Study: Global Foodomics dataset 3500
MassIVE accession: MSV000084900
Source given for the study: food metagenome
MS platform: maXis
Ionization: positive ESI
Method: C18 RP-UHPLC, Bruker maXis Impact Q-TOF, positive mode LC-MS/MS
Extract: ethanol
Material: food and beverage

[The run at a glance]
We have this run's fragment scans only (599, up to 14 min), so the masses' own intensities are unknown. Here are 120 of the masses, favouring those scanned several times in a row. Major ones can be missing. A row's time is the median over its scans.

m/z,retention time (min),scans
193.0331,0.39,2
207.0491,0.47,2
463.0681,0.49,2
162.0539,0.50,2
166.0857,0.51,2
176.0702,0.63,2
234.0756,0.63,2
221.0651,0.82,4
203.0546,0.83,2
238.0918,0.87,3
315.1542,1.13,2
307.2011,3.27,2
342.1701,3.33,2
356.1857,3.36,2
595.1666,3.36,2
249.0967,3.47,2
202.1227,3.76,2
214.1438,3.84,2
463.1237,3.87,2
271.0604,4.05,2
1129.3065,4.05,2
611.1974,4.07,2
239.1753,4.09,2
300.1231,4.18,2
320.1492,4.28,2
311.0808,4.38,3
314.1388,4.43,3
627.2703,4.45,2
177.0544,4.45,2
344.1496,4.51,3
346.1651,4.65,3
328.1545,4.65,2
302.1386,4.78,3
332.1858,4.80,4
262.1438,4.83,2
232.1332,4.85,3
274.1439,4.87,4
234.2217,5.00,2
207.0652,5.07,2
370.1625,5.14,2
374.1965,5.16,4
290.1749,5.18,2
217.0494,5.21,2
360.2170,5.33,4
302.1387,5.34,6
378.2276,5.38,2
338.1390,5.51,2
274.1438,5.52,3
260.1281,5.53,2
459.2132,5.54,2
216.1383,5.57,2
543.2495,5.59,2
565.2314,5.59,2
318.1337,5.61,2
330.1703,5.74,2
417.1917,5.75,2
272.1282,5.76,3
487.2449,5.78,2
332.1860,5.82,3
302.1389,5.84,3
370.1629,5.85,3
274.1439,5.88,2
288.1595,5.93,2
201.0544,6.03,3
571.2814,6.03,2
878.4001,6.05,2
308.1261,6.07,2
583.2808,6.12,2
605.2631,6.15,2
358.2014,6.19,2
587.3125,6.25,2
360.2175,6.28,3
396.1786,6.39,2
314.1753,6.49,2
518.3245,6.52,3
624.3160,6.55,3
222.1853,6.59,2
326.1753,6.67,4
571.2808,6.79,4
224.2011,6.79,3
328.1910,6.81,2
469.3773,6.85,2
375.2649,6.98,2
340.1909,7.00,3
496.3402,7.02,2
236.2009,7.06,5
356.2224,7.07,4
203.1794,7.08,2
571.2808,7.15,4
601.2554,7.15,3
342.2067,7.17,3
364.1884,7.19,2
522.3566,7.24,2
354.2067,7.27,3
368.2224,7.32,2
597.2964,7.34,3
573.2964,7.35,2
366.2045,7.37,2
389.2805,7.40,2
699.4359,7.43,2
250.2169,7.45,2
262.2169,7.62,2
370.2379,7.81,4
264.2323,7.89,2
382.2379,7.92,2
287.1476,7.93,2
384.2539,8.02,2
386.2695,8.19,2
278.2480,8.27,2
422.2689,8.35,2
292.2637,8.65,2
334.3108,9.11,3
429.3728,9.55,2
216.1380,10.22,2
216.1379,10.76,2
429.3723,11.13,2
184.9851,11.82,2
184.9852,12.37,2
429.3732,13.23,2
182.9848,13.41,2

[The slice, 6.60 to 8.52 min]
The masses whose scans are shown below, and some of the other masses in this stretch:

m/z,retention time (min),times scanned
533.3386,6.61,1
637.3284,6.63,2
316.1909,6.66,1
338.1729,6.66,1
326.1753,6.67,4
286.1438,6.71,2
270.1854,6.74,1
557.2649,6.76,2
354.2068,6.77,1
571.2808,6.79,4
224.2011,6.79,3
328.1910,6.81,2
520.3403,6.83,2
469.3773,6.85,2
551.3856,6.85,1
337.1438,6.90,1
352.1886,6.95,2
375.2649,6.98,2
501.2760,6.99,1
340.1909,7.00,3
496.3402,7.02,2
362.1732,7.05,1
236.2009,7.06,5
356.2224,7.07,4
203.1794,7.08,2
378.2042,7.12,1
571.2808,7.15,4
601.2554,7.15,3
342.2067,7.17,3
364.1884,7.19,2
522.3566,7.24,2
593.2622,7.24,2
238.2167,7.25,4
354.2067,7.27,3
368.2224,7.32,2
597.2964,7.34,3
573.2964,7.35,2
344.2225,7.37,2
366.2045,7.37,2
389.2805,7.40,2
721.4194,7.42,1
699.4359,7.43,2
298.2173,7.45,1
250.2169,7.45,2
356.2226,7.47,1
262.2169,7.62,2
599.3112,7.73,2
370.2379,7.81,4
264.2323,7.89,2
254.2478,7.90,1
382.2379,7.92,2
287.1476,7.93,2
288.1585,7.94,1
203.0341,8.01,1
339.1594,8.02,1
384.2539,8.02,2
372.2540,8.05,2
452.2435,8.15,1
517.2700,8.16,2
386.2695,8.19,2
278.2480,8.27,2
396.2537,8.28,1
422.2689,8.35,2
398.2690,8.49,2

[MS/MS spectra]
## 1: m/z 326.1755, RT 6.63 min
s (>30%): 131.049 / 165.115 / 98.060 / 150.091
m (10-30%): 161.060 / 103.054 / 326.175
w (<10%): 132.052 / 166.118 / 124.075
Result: The ion is C20H24NO3+. Confidence 1.00. Class: Benzodioxoles.
Annotated peaks:
  98.060 C5H8NO+
  103.054 C8H7+
  124.075 C7H10NO+
  131.049 C9H7O+ (C11H17NO2 lost)
  150.091 C9H12NO+ (C11H12O2 lost)
  161.060 C10H9O2+ (C10H15NO lost)
  165.115 C10H15NO+•
  326.175 C20H24NO3+ (precursor)

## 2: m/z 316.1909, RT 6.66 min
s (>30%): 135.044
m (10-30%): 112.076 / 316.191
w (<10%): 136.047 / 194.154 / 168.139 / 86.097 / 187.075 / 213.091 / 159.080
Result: C19H25NO3, [M+H]+: piperettine or an isomer (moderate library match). C(CC=Cc1ccc2c(c1)OCO2)CCC(=O)N1CCCCC1.
Annotated peaks:
  112.076 C6H10NO+
  187.075 C12H11O2+ (C7H15NO lost)
  194.154 C12H20NO+ (C7H6O2 lost)
  316.191 C19H26NO3+ (precursor)

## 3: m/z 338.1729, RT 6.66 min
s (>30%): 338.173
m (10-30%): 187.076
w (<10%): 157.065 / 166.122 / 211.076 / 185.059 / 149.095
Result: Comes out with scan 2, and the two masses fit one molecule, C19H25NO3, as [M+H]+ there and [M+Na]+ here. The ion is then C19H25NNaO3+.
Annotated peaks:
  149.095 C10H13O+ (C9H12NNaO2 lost)
  157.065 C11H9O+ (C8H16NNaO2 lost)
  166.122 C10H16NO+ (C9H9NaO2 lost)
  185.059 C12H9O2+ (C7H16NNaO lost)
  187.076 C12H11O2+ (C7H14NNaO lost)
  338.173 C19H25NNaO3+ (precursor)

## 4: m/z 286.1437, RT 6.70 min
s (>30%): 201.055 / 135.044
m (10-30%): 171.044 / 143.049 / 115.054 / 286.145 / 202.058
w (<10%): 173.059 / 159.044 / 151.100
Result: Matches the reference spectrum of Piperine. Formula C17H19NO3, ion [M+H]+, structure O=C(C=CC=Cc1ccc2c(c1)OCO2)N1CCCCC1.
Annotated peaks:
  115.054 C9H7+ (C8H13NO3 lost)
  143.049 C10H7O+ (C7H13NO2 lost)
  159.044 C10H7O2+ (C7H13NO lost)
  171.044 C11H7O2+ (C6H13NO lost)
  173.059 C11H9O2+ (*C=CC=Cc1ccc2c(c1)OCO2)
  201.055 C12H9O3+ (*C(=O)C=CC=Cc1ccc2c(c1)OCO2)
  286.145 C17H20NO3+ (precursor)

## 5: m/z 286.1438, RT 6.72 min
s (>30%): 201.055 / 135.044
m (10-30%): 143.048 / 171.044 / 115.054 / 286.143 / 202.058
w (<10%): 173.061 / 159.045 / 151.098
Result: [M+H]+ of Piperine (C17H19NO3); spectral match. O=C(C=CC=Cc1ccc2c(c1)OCO2)N1CCCCC1. Belongs to Alkaloids and derivatives.
Annotated peaks:
  115.054 C9H7+ (C8H13NO3 lost)
  143.048 C10H7O+ (C7H13NO2 lost)
  159.045 C10H7O2+ (C7H13NO lost)
  171.044 C11H7O2+ (C6H13NO lost)
  201.055 C12H9O3+ (*C(=O)C=CC=Cc1ccc2c(c1)OCO2)
  286.143 C17H20NO3+ (precursor)

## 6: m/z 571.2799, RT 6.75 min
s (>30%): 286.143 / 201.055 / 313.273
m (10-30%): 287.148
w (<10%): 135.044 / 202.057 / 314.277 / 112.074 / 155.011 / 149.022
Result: The ion is C34H39N2O6+. Confidence 1.00.
Annotated peaks:
  201.055 C12H9O3+
  286.143 C17H20NO3+

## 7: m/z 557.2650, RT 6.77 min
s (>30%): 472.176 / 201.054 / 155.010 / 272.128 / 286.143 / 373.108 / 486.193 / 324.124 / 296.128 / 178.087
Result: Ion C33H37N2O6+, likely [M+H]+ of C33H36N2O6; structure open. Confidence 0.96. Class: Benzodioxoles.
Annotated peaks:
  178.087 C10H12NO2+
  201.054 C12H9O3+
  272.128 C16H18NO3+
  286.143 C17H20NO3+
  296.128 C18H18NO3+
  324.124 C19H18NO4+
  373.108 C23H17O5+ (C10H20N2O lost)
  472.176 C28H26NO6+ (C5H11N lost)

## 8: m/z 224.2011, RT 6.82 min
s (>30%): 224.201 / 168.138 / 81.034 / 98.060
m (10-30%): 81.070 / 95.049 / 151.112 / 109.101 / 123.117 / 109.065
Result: The ion is C14H26NO+. Confidence 1.00. Class: Fatty Acyls.
Annotated peaks:
  81.034 C5H5O+ (C9H21N lost)
  81.070 C6H9+ (C8H17NO lost)
  95.049 C6H7O+ (C8H19N lost)
  98.060 C5H8NO+ (C9H18 lost)
  109.065 C7H9O+ (C7H17N lost)
  109.101 C8H13+ (C6H13NO lost)
  123.117 C9H15+ (C5H11NO lost)
  151.112 C10H15O+ (C4H11N lost)
  168.138 C10H18NO+ (C4H8 lost)
  224.201 C14H26NO+ (precursor)

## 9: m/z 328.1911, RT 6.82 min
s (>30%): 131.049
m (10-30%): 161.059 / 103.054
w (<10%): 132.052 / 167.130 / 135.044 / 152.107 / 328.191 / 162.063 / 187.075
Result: The ion is C20H26NO3+. Confidence 1.00. Class: Benzodioxoles.
Annotated peaks:
  103.054 C8H7+
  131.049 C9H7O+ (C11H19NO2 lost)
  152.107 C9H14NO+ (C11H12O2 lost)
  161.059 C10H9O2+ (C10H17NO lost)
  328.191 C20H26NO3+ (precursor)

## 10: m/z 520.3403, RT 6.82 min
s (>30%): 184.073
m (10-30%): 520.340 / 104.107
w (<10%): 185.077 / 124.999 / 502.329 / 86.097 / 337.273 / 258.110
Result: LPC 18:2, C26H50NO7P, [M+H]+; lysophosphatidylcholine by its class-specific fragments.
Annotated peaks:
  104.107 C5H14NO+
  124.999 C2H6O4P+
  184.073 C5H15NO4P+
  502.329 C26H49NO6P+ (H2O lost)
  520.340 C26H51NO7P+ (precursor)

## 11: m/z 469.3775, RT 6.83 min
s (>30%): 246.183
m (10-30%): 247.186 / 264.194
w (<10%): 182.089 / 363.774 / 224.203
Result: Ion formula probably C28H50N2NaO2+. Confidence 0.86.
Annotated peaks:
  246.183 C14H25NNaO+
  264.194 C14H27NNaO2+

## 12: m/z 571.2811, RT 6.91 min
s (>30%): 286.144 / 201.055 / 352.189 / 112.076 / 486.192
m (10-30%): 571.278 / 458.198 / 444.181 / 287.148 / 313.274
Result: The ion is C34H39N2O6+. Confidence 1.00. Class: Benzodioxoles.
Annotated peaks:
  112.076 C6H10NO+
  201.055 C12H9O3+
  286.144 C17H20NO3+
  352.189 C22H26NO3+
  444.181 C27H26NO5+ (C7H13NO lost)
  458.198 C31H26N2O2+•
  486.192 C29H28NO6+ (C5H11N lost)
  571.278 C34H39N2O6+ (precursor)

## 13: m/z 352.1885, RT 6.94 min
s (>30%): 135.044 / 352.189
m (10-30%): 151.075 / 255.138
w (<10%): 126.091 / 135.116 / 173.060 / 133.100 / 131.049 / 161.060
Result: Ion formula probably C20H27NNaO3+. Confidence 0.54.
Annotated peaks:
  126.091 C7H12NO+
  131.049 C9H7O+
  135.116 C10H15+
  151.075 C9H11O2+
  161.060 C10H9O2+ (C10H18NNaO lost)
  173.060 C11H9O2+ (C9H18NNaO lost)
  255.138 C17H19O2+ (C3H8NNaO lost)
  352.189 C20H27NNaO3+ (precursor)

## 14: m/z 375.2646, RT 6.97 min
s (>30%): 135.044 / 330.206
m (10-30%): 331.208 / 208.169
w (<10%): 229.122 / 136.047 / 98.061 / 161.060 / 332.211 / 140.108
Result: Ion C22H35N2O3+, likely [M+H]+ of C22H34N2O3; structure open. Confidence 0.77. Class: Benzodioxoles.
Annotated peaks:
  208.169 C13H22NO+ (C9H13NO2 lost)
  229.122 C15H17O2+ (C7H18N2O lost)
  330.206 C20H28NO3+ (C2H7N lost)

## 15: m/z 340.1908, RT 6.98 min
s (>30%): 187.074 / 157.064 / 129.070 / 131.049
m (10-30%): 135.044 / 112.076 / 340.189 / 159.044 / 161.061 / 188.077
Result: The ion is C21H26NO3+. Confidence 0.98. Class: Benzodioxoles.
Annotated peaks:
  112.076 C6H10NO+
  129.070 C10H9+
  131.049 C9H7O+
  157.064 C11H9O+ (C10H17NO2 lost)
  159.044 C10H7O2+ (C11H19NO lost)
  187.074 C12H11O2+ (C9H15NO lost)
  340.189 C21H26NO3+ (precursor)

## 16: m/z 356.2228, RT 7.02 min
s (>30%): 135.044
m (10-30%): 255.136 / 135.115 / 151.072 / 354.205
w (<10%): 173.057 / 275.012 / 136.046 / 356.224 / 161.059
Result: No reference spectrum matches. Ranked ion formulas (unconfirmed): C22H30NO3+, score 0.61. If right, neutral C22H29NO3, [M+H]+.

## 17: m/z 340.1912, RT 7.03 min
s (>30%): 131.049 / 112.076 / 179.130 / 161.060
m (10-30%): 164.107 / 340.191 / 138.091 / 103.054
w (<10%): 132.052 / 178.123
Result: The ion is C21H26NO3+. Confidence 0.99. Class: Benzodioxoles.
Annotated peaks:
  103.054 C8H7+
  112.076 C6H10NO+
  131.049 C9H7O+
  138.091 C8H12NO+
  161.060 C10H9O2+ (C11H17NO lost)
  164.107 C10H14NO+ (C11H12O2 lost)
  178.123 C11H16NO+ (C10H10O2 lost)
  179.130 C11H17NO+•
  340.191 C21H26NO3+ (precursor)

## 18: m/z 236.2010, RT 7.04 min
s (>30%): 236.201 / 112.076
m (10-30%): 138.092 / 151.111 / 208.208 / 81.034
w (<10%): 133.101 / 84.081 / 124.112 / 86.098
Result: Likely the lipid FA 10:2 amide of piperidine (C15H25NO, [M+H]+). Confidence 0.75.
Annotated peaks:
  81.034 C5H5O+ (C10H21N lost)
  84.081 C5H10N+ (C10H16O lost)
  112.076 C6H10NO+ (C9H16 lost)
  124.112 C8H14N+ (C7H12O lost)
  133.101 C10H13+ (C5H13NO lost)
  138.092 C8H12NO+ (C7H14 lost)
  151.111 C10H15O+ (C5H11N lost)
  236.201 C15H26NO+ (precursor)

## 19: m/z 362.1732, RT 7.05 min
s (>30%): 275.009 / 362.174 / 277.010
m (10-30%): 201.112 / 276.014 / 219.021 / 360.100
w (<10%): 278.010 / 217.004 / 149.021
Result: The ion is C21H25NNaO3+. This ion alone may not settle the call. Some main peaks are unassigned, so the spectrum may be mixed.

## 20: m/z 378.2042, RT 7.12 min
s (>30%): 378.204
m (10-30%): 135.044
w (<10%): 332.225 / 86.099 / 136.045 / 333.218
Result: [M+Na]+ of C22H29NO3; a weak lead is Pipercide, CC(C)CNC(=O)C=CC=CCCCCC=Cc1ccc2c(c1)OCO2 or something close to it. Confidence 0.52. Class: Benzodioxoles. This ion alone may not settle the call.

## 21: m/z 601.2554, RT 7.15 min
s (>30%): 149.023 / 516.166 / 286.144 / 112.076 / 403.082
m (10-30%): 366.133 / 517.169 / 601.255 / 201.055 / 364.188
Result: Ion formula probably C34H37N2O8+. Confidence 0.70.
Annotated peaks:
  112.076 C6H10NO+
  149.023 C8H5O3+
  201.055 C12H9O3+
  286.144 C17H20NO3+
  364.188 C20H28O6+•
  366.133 C21H20NO5+
  403.082 C23H15O7+ (C11H22N2O lost)
  516.166 C29H26NO8+ (C5H11N lost)
  601.255 C34H37N2O8+ (precursor)

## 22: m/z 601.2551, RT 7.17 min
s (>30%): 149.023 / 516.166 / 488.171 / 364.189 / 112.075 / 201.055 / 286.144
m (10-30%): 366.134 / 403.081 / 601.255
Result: Ion formula probably C34H37N2O8+. Confidence 0.70.
Annotated peaks:
  112.075 C6H10NO+
  149.023 C8H5O3+
  201.055 C12H9O3+
  286.144 C17H20NO3+
  364.189 C23H26NO3+
  366.134 C21H20NO5+
  403.081 C23H15O7+ (C11H22N2O lost)
  488.171 C28H26NO7+ (C6H11NO lost)
  516.166 C29H26NO8+ (C5H11N lost)
  601.255 C34H37N2O8+ (precursor)

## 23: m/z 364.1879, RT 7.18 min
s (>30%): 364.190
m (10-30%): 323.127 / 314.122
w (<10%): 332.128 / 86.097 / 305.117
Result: The ion is C21H27NNaO3+. This ion alone may not settle the call.

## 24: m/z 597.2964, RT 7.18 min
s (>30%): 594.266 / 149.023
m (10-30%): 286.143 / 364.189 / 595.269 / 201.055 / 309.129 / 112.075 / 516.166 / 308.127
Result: Ion C36H41N2O6+, likely [M+H]+ of C36H40N2O6; structure open. Confidence 0.92. Class: Benzodioxoles.
Annotated peaks:
  112.075 C6H10NO+
  149.023 C8H5O3+
  201.055 C12H9O3+
  286.143 C17H20NO3+
  308.127 C19H18NO3+
  364.189 C23H26NO3+
Possible structures for C36H40N2O6 [M+H]+ (probability):
  O=C(C1C=CC(C=Cc2ccc3c(c2)OCO3)C(C=Cc2ccc3c(c2)OCO3)C1C(=O)N1CCCCC1)N1CCCCC1, p=0.05
  Pipercyclobutanamide B, O=C(C=CC1C(C=CC=Cc2ccc3c(c2)OCO3)C(C(=O)N2CCCCC2)C1c1ccc2c(c1)OCO2)N1CCCCC1, p=0.05
  O=C(C=CC1C(C=Cc2ccc3c(c2)OCO3)C(C=Cc2ccc3c(c2)OCO3)C1C(=O)N1CCCCC1)N1CCCCC1, p=0.03
  something else, p=0.87

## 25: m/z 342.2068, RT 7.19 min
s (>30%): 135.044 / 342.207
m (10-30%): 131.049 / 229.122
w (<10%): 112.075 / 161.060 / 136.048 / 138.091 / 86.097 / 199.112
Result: Pipernonaline, C21H27NO3, [M+H]+, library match (level 2). SMILES O=C(C=CCCCCC=Cc1ccc2c(c1)OCO2)N1CCCCC1. Class: Organoheterocyclic compounds / Benzodioxoles.
Annotated peaks:
  86.097 C5H12N+ (*N1CCCCC1)
  112.075 C6H10NO+ (*C(=O)N1CCCCC1)
  131.049 C9H7O+
  138.091 C8H12NO+ (*C=CC(=O)N1CCCCC1)
  161.060 C10H9O2+ (*CC=Cc1ccc2c(c1)OCO2)
  199.112 C14H15O+ (C7H13NO2 lost)
  229.122 C15H17O2+ (*C=CCCCCC=Cc1ccc2c(c1)OCO2)
  342.207 C21H28NO3+ (precursor)

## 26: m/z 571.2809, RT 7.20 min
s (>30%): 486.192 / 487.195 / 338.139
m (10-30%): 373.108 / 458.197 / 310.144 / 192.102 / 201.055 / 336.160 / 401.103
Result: [M+H]+ of C34H38N2O6; a weak lead is O=C(C1C=CC(c2ccc3c(c2)OCO3)C(C=Cc2ccc3c(c2)OCO3)C1C(=O)N1CCCCC1)N1CCCCC1 or something close to it. Confidence 0.51. Class: Benzodioxoles.
Annotated peaks:
  192.102 C11H14NO2+
  201.055 C12H9O3+
  310.144 C19H20NO3+
  336.160 C21H22NO3+
  338.139 C20H20NO4+
  373.108 C23H17O5+ (C11H22N2O lost)
  401.103 C24H17O6+ (C10H22N2 lost)
  458.197 C28H28NO5+ (C6H11NO lost)
  486.192 C29H28NO6+ (C5H11N lost)
Possible structures for C34H38N2O6 [M+H]+ (probability):
  O=C(C1C=CC(c2ccc3c(c2)OCO3)C(C=Cc2ccc3c(c2)OCO3)C1C(=O)N1CCCCC1)N1CCCCC1, p=0.29
  O=C(C1C=CC(c2ccc3c(c2)OCO3)C(C(=O)N2CCCCC2)C1C=Cc1ccc2c(c1)OCO2)N1CCCCC1, p=0.13
  Pipercyclobutanamide A(rel), O=C(C=CC1C(C=Cc2ccc3c(c2)OCO3)C(C(=O)N2CCCCC2)C1c1ccc2c(c1)OCO2)N1CCCCC1, p=0.05
  O=C(C=CC1C(c2ccc3c(c2)OCO3)C=CC(C(=O)N2CCCCC2)C1c1ccc2c(c1)OCO2)N1CCCCC1, p=0.05
  O=C(C1C(C=Cc2ccc3c(c2)OCO3)C(C=Cc2ccc3c(c2)OCO3)C1C(=O)N1CCCCC1)N1CCCCC1, p=0.03
  something else, p=0.45

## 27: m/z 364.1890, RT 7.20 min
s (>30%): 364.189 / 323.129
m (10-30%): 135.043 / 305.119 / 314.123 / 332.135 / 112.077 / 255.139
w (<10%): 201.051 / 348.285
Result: Appears at about the same time as scan 25, and the two masses fit one molecule, C21H27NO3, as [M+H]+ there and [M+Na]+ here. So this ion is probably C21H27NNaO3+.

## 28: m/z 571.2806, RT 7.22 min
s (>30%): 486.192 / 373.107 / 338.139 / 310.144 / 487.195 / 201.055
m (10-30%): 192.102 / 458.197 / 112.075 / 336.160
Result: [M+H]+ of C34H38N2O6; a weak lead is O=C(C1C=CC(c2ccc3c(c2)OCO3)C(C=Cc2ccc3c(c2)OCO3)C1C(=O)N1CCCCC1)N1CCCCC1 or something close to it. Confidence 0.51. Class: Benzodioxoles.
Annotated peaks:
  112.075 C6H10NO+
  192.102 C11H14NO2+
  201.055 C12H9O3+
  310.144 C19H20NO3+
  336.160 C21H22NO3+
  338.139 C20H20NO4+
  373.107 C23H17O5+ (C11H22N2O lost)
  458.197 C28H28NO5+ (C6H11NO lost)
  486.192 C29H28NO6+ (C5H11N lost)
Possible structures for C34H38N2O6 [M+H]+ (probability):
  O=C(C1C=CC(c2ccc3c(c2)OCO3)C(C=Cc2ccc3c(c2)OCO3)C1C(=O)N1CCCCC1)N1CCCCC1, p=0.29
  O=C(C1C=CC(c2ccc3c(c2)OCO3)C(C(=O)N2CCCCC2)C1C=Cc1ccc2c(c1)OCO2)N1CCCCC1, p=0.13
  Pipercyclobutanamide A(rel), O=C(C=CC1C(C=Cc2ccc3c(c2)OCO3)C(C(=O)N2CCCCC2)C1c1ccc2c(c1)OCO2)N1CCCCC1, p=0.05
  O=C(C=CC1C(c2ccc3c(c2)OCO3)C=CC(C(=O)N2CCCCC2)C1c1ccc2c(c1)OCO2)N1CCCCC1, p=0.05
  O=C(C1C(C=Cc2ccc3c(c2)OCO3)C(C=Cc2ccc3c(c2)OCO3)C1C(=O)N1CCCCC1)N1CCCCC1, p=0.03
  something else, p=0.45

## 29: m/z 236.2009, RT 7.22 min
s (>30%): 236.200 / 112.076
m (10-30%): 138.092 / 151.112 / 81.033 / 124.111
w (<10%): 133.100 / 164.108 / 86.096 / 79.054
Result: Likely the lipid FA 10:2 amide of piperidine (C15H25NO, [M+H]+). Confidence 0.74.
Annotated peaks:
  79.054 C6H7+ (C9H19NO lost)
  81.033 C5H5O+ (C10H21N lost)
  86.096 C5H12N+ (C10H14O lost)
  112.076 C6H10NO+ (C9H16 lost)
  124.111 C8H14N+ (C7H12O lost)
  133.100 C10H13+ (C5H13NO lost)
  138.092 C8H12NO+ (C7H14 lost)
  151.112 C10H15O+ (C5H11N lost)
  236.200 C15H26NO+ (precursor)

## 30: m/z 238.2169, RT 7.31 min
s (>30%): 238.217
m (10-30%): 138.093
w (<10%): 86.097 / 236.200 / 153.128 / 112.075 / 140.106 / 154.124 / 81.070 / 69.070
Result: The ion is C15H28NO+.

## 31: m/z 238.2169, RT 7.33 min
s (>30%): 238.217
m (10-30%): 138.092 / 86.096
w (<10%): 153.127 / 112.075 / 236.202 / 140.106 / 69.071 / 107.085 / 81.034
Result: A weak lead: FA 10:1 amide of piperidine, C15H27NO, [M+H]+. Confidence 0.66.
Annotated peaks:
  81.034 C5H5O+ (C10H23N lost)
  86.096 C5H12N+ (C10H16O lost)
  107.085 C8H11+ (C7H17NO lost)
  112.075 C6H10NO+ (C9H18 lost)
  138.092 C8H12NO+ (C7H16 lost)
  140.106 C8H14NO+ (C7H14 lost)
  153.127 C10H17O+ (C5H11N lost)
  238.217 C15H28NO+ (precursor)

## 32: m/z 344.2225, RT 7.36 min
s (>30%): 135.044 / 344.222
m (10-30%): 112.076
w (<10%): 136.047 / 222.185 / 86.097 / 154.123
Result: C21H29NO3, seen as [M+H]+. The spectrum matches Piperolein B, O=C(CCCCCCC=Cc1ccc2c(c1)OCO2)N1CCCCC1 (MSI level 2).
Annotated peaks:
  86.097 C5H12N+ (*N1CCCCC1)
  112.076 C6H10NO+ (*C(=O)N1CCCCC1)
  154.123 C9H16NO+ (*CCCC(=O)N1CCCCC1)
  222.185 C14H24NO+ (*C=CCCCCCCC(=O)N1CCCCC1)
  344.222 C21H30NO3+ (precursor)

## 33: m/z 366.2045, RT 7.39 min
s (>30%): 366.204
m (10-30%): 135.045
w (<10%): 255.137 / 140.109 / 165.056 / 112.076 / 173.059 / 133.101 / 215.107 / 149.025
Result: Comes out with scan 32, and the two masses fit one molecule, C21H29NO3, as [M+H]+ there and [M+Na]+ here. That would make the ion C21H29NNaO3+.

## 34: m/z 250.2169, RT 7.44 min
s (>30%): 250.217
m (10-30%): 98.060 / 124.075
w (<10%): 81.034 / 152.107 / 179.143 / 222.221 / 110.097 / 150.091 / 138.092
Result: A weak lead: FA 12:2 amide of pyrrolidine, C16H27NO, [M+H]+. Confidence 0.68.
Annotated peaks:
  81.034 C5H5O+ (C11H23N lost)
  98.060 C5H8NO+ (C11H20 lost)
  124.075 C7H10NO+ (C9H18 lost)
  138.092 C8H12NO+ (C8H16 lost)
  150.091 C9H12NO+ (C7H16 lost)
  152.107 C9H14NO+ (C7H14 lost)
  179.143 C12H19O+ (C4H9N lost)
  222.221 C15H28N+ (CO lost)
  250.217 C16H28NO+ (precursor)

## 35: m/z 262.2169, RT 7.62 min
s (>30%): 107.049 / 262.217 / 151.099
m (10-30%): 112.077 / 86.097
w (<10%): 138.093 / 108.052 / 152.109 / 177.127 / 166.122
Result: A weak lead: FA 12:3 amide of piperidine, C17H27NO, [M+H]+. Confidence 0.81.
Annotated peaks:
  86.097 C5H12N+ (C12H16O lost)
  107.049 C7H7O+ (C10H21N lost)
  151.099 C9H13NO+•
  166.122 C10H16NO+ (C7H12 lost)
  177.127 C12H17O+ (C5H11N lost)
  262.217 C17H28NO+ (precursor)

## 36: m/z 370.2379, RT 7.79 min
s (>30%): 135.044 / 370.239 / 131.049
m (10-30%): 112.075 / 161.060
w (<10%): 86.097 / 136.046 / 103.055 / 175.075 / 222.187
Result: [M+H]+ of C23H31NO3; best candidate, uncertain: O=C(C=CCCCCCCC=Cc1ccc2c(c1)OCO2)N1CCCCC1. Confidence 0.56.
Annotated peaks:
  86.097 C5H12N+
  112.075 C6H10NO+
  131.049 C9H7O+
  161.060 C10H9O2+
  175.075 C11H11O2+ (C12H21NO lost)
  370.239 C23H32NO3+ (precursor)
Possible structures for C23H31NO3 [M+H]+ (probability):
  O=C(C=CCCCCCCC=Cc1ccc2c(c1)OCO2)N1CCCCC1, p=0.56
  something else, p=0.44

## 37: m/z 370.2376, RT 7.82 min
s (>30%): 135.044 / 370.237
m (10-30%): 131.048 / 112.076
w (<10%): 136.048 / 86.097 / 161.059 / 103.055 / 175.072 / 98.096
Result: [M+H]+ of C23H31NO3; best candidate, uncertain: O=C(C=CCCCCCCC=Cc1ccc2c(c1)OCO2)N1CCCCC1. Confidence 0.58. Class: Benzodioxoles.
Annotated peaks:
  86.097 C5H12N+
  98.096 C6H12N+
  112.076 C6H10NO+
  131.048 C9H7O+
  161.059 C10H9O2+
  370.237 C23H32NO3+ (precursor)
Possible structures for C23H31NO3 [M+H]+ (probability):
  O=C(C=CCCCCCCC=Cc1ccc2c(c1)OCO2)N1CCCCC1, p=0.58
  something else, p=0.42

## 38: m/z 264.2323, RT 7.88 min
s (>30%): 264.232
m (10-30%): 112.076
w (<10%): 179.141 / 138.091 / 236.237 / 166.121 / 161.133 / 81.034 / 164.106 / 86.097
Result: Ion formula probably C17H30NO+. This scan alone may not settle the call. Confidence 0.82.
Annotated peaks:
  81.034 C5H5O+ (C12H25N lost)
  86.097 C5H12N+ (C12H18O lost)
  112.076 C6H10NO+ (C11H20 lost)
  138.091 C8H12NO+ (C9H18 lost)
  161.133 C12H17+ (C5H13NO lost)
  164.106 C10H14NO+ (C7H16 lost)
  236.237 C16H30N+ (CO lost)
  264.232 C17H30NO+ (precursor)
Possible structures for C17H29NO [M+H]+ (probability):
  5,9,13-trimethyltetradeca-4,8,12-trienamide, CC(C)=CCCC(C)=CCCC(C)=CCCC(N)=O, p=0.08
  N,N,3,7,11-pentamethyldodeca-2,6,10-trienamide, CC(C)=CCCC(C)=CCCC(C)=CC(=O)N(C)C, p=0.03
  something else, p=0.89

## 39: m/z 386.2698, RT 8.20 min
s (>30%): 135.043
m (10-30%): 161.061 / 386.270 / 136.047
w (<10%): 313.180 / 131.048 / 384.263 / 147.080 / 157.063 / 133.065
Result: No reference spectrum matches. Ranked ion formulas (unconfirmed): C24H36NO3+, score 0.73. If right, neutral C24H35NO3, [M+H]+. If C24H36NO3+: fragment formulas: 313.180 C20H25O3+, 131.048 C9H7O+.

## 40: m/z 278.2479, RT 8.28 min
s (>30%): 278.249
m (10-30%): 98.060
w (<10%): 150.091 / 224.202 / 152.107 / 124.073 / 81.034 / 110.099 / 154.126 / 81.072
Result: Ion formula probably C18H32NO+. This spectrum alone may not be enough to confirm it.

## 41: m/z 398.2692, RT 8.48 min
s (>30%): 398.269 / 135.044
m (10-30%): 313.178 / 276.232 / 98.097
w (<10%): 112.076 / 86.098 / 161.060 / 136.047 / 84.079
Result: [M+H]+ of C25H35NO3; a weak lead is O=C(C=CCCCCCCCCC=Cc1ccc2c(c1)OCO2)N1CCCCC1 or something close to it. Confidence 0.56. Class: Benzodioxoles.
Annotated peaks:
  112.076 C6H10NO+
  161.060 C10H9O2+
  276.232 C18H30NO+ (C7H6O2 lost)
  313.178 C20H25O3+ (C5H11N lost)
  398.269 C25H36NO3+ (precursor)

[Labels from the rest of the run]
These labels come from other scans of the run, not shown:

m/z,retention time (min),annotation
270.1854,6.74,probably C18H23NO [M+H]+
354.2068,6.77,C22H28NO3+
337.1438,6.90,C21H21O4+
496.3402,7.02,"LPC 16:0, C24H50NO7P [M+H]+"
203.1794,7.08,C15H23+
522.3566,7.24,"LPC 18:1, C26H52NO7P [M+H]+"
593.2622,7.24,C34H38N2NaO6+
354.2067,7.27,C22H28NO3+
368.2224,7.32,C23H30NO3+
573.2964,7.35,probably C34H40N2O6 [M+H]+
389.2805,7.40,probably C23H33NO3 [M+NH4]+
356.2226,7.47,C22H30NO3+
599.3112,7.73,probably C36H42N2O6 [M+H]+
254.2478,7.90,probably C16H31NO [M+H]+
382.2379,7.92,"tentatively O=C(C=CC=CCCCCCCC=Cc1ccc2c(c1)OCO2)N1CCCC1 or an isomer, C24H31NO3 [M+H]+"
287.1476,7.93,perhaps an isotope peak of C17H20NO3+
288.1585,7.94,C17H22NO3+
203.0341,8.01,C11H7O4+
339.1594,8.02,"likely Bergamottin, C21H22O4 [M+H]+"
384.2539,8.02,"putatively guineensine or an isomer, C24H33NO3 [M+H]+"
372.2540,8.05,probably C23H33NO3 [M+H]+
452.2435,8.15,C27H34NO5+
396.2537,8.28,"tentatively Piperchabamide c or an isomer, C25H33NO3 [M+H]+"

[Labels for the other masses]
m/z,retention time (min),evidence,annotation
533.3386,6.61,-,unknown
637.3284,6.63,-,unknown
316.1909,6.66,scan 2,"tentatively piperettine or an isomer, C19H25NO3 [M+H]+"
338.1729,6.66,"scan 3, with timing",probably [M+Na]+ of the molecule that gives 316.1909 (tentatively piperettine or an isomer)
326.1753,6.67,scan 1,C20H24NO3+
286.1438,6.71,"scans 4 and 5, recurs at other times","putatively Piperine, C17H19NO3 [M+H]+ (perhaps background, or a peak's tail)"
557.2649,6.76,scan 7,probably C33H36N2O6 [M+H]+
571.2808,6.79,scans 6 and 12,C34H39N2O6+
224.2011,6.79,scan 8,C14H26NO+
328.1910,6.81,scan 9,C20H26NO3+
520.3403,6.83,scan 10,"LPC 18:2, C26H50NO7P [M+H]+"
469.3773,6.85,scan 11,tentatively C28H50N2NaO2+
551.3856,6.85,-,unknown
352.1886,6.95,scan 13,tentatively C20H27NNaO3+
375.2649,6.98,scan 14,probably C22H34N2O3 [M+H]+
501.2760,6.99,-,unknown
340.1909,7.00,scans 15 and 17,C21H26NO3+
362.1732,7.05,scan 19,probably C21H25NNaO3+ (the spectrum may be mixed)
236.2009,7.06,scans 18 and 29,"likely FA 10:2 amide of piperidine, C15H25NO [M+H]+"
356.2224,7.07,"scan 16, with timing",probably [M+H]+ of the molecule that gives 378.2042 (tentatively Pipercide or an isomer)
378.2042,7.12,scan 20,"tentatively Pipercide or an isomer, C22H29NO3 [M+Na]+"
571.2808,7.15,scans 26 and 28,"tentatively O=C(C1C=CC(c2ccc3c(c2)OCO3)C(C=Cc2ccc3c(c2)OCO3)C1C(=O)N1CCCCC1)N1CCCCC1 or an isomer, C34H38N2O6 [M+H]+"
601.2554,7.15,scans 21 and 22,tentatively C34H37N2O8+
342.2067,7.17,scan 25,"putatively Pipernonaline, C21H27NO3 [M+H]+"
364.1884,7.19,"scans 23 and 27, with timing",probably [M+Na]+ of the molecule that gives 342.2067 (putatively Pipernonaline)
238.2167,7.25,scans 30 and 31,"tentatively FA 10:1 amide of piperidine, C15H27NO [M+H]+"
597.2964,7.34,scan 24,probably C36H40N2O6 [M+H]+
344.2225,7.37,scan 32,"putatively Piperolein B, C21H29NO3 [M+H]+"
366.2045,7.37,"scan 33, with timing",probably [M+Na]+ of the molecule that gives 344.2225 (putatively Piperolein B)
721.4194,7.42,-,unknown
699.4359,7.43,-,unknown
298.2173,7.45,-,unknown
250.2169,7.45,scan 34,"tentatively FA 12:2 amide of pyrrolidine, C16H27NO [M+H]+"
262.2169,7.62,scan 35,"tentatively FA 12:3 amide of piperidine, C17H27NO [M+H]+"
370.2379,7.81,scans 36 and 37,"tentatively O=C(C=CCCCCCCC=Cc1ccc2c(c1)OCO2)N1CCCCC1, C23H31NO3 [M+H]+"
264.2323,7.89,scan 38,tentatively C17H30NO+
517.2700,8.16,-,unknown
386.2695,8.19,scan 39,unknown
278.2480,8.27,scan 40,tentatively C18H32NO+
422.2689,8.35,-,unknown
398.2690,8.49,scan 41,"tentatively O=C(C=CCCCCCCCCC=Cc1ccc2c(c1)OCO2)N1CCCCC1 or an isomer, C25H35NO3 [M+H]+"

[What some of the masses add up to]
- At 6.66 min, 2 masses probably come from one molecule, tentatively piperettine or an isomer (C19H25NO3): 316.1909 [M+H]+ and 338.1729 [M+Na]+.
- At 7.12 min, 2 masses probably come from one molecule, tentatively Pipercide or an isomer (C22H29NO3): 378.2042 [M+Na]+ and 356.2224 [M+H]+.
- At 7.17 min, 2 masses probably come from one molecule, putatively Pipernonaline (C21H27NO3): 342.2067 [M+H]+ and 364.1884 [M+Na]+.
- At 7.37 min, 2 masses probably come from one molecule, putatively Piperolein B (C21H29NO3): 344.2225 [M+H]+ and 366.2045 [M+Na]+.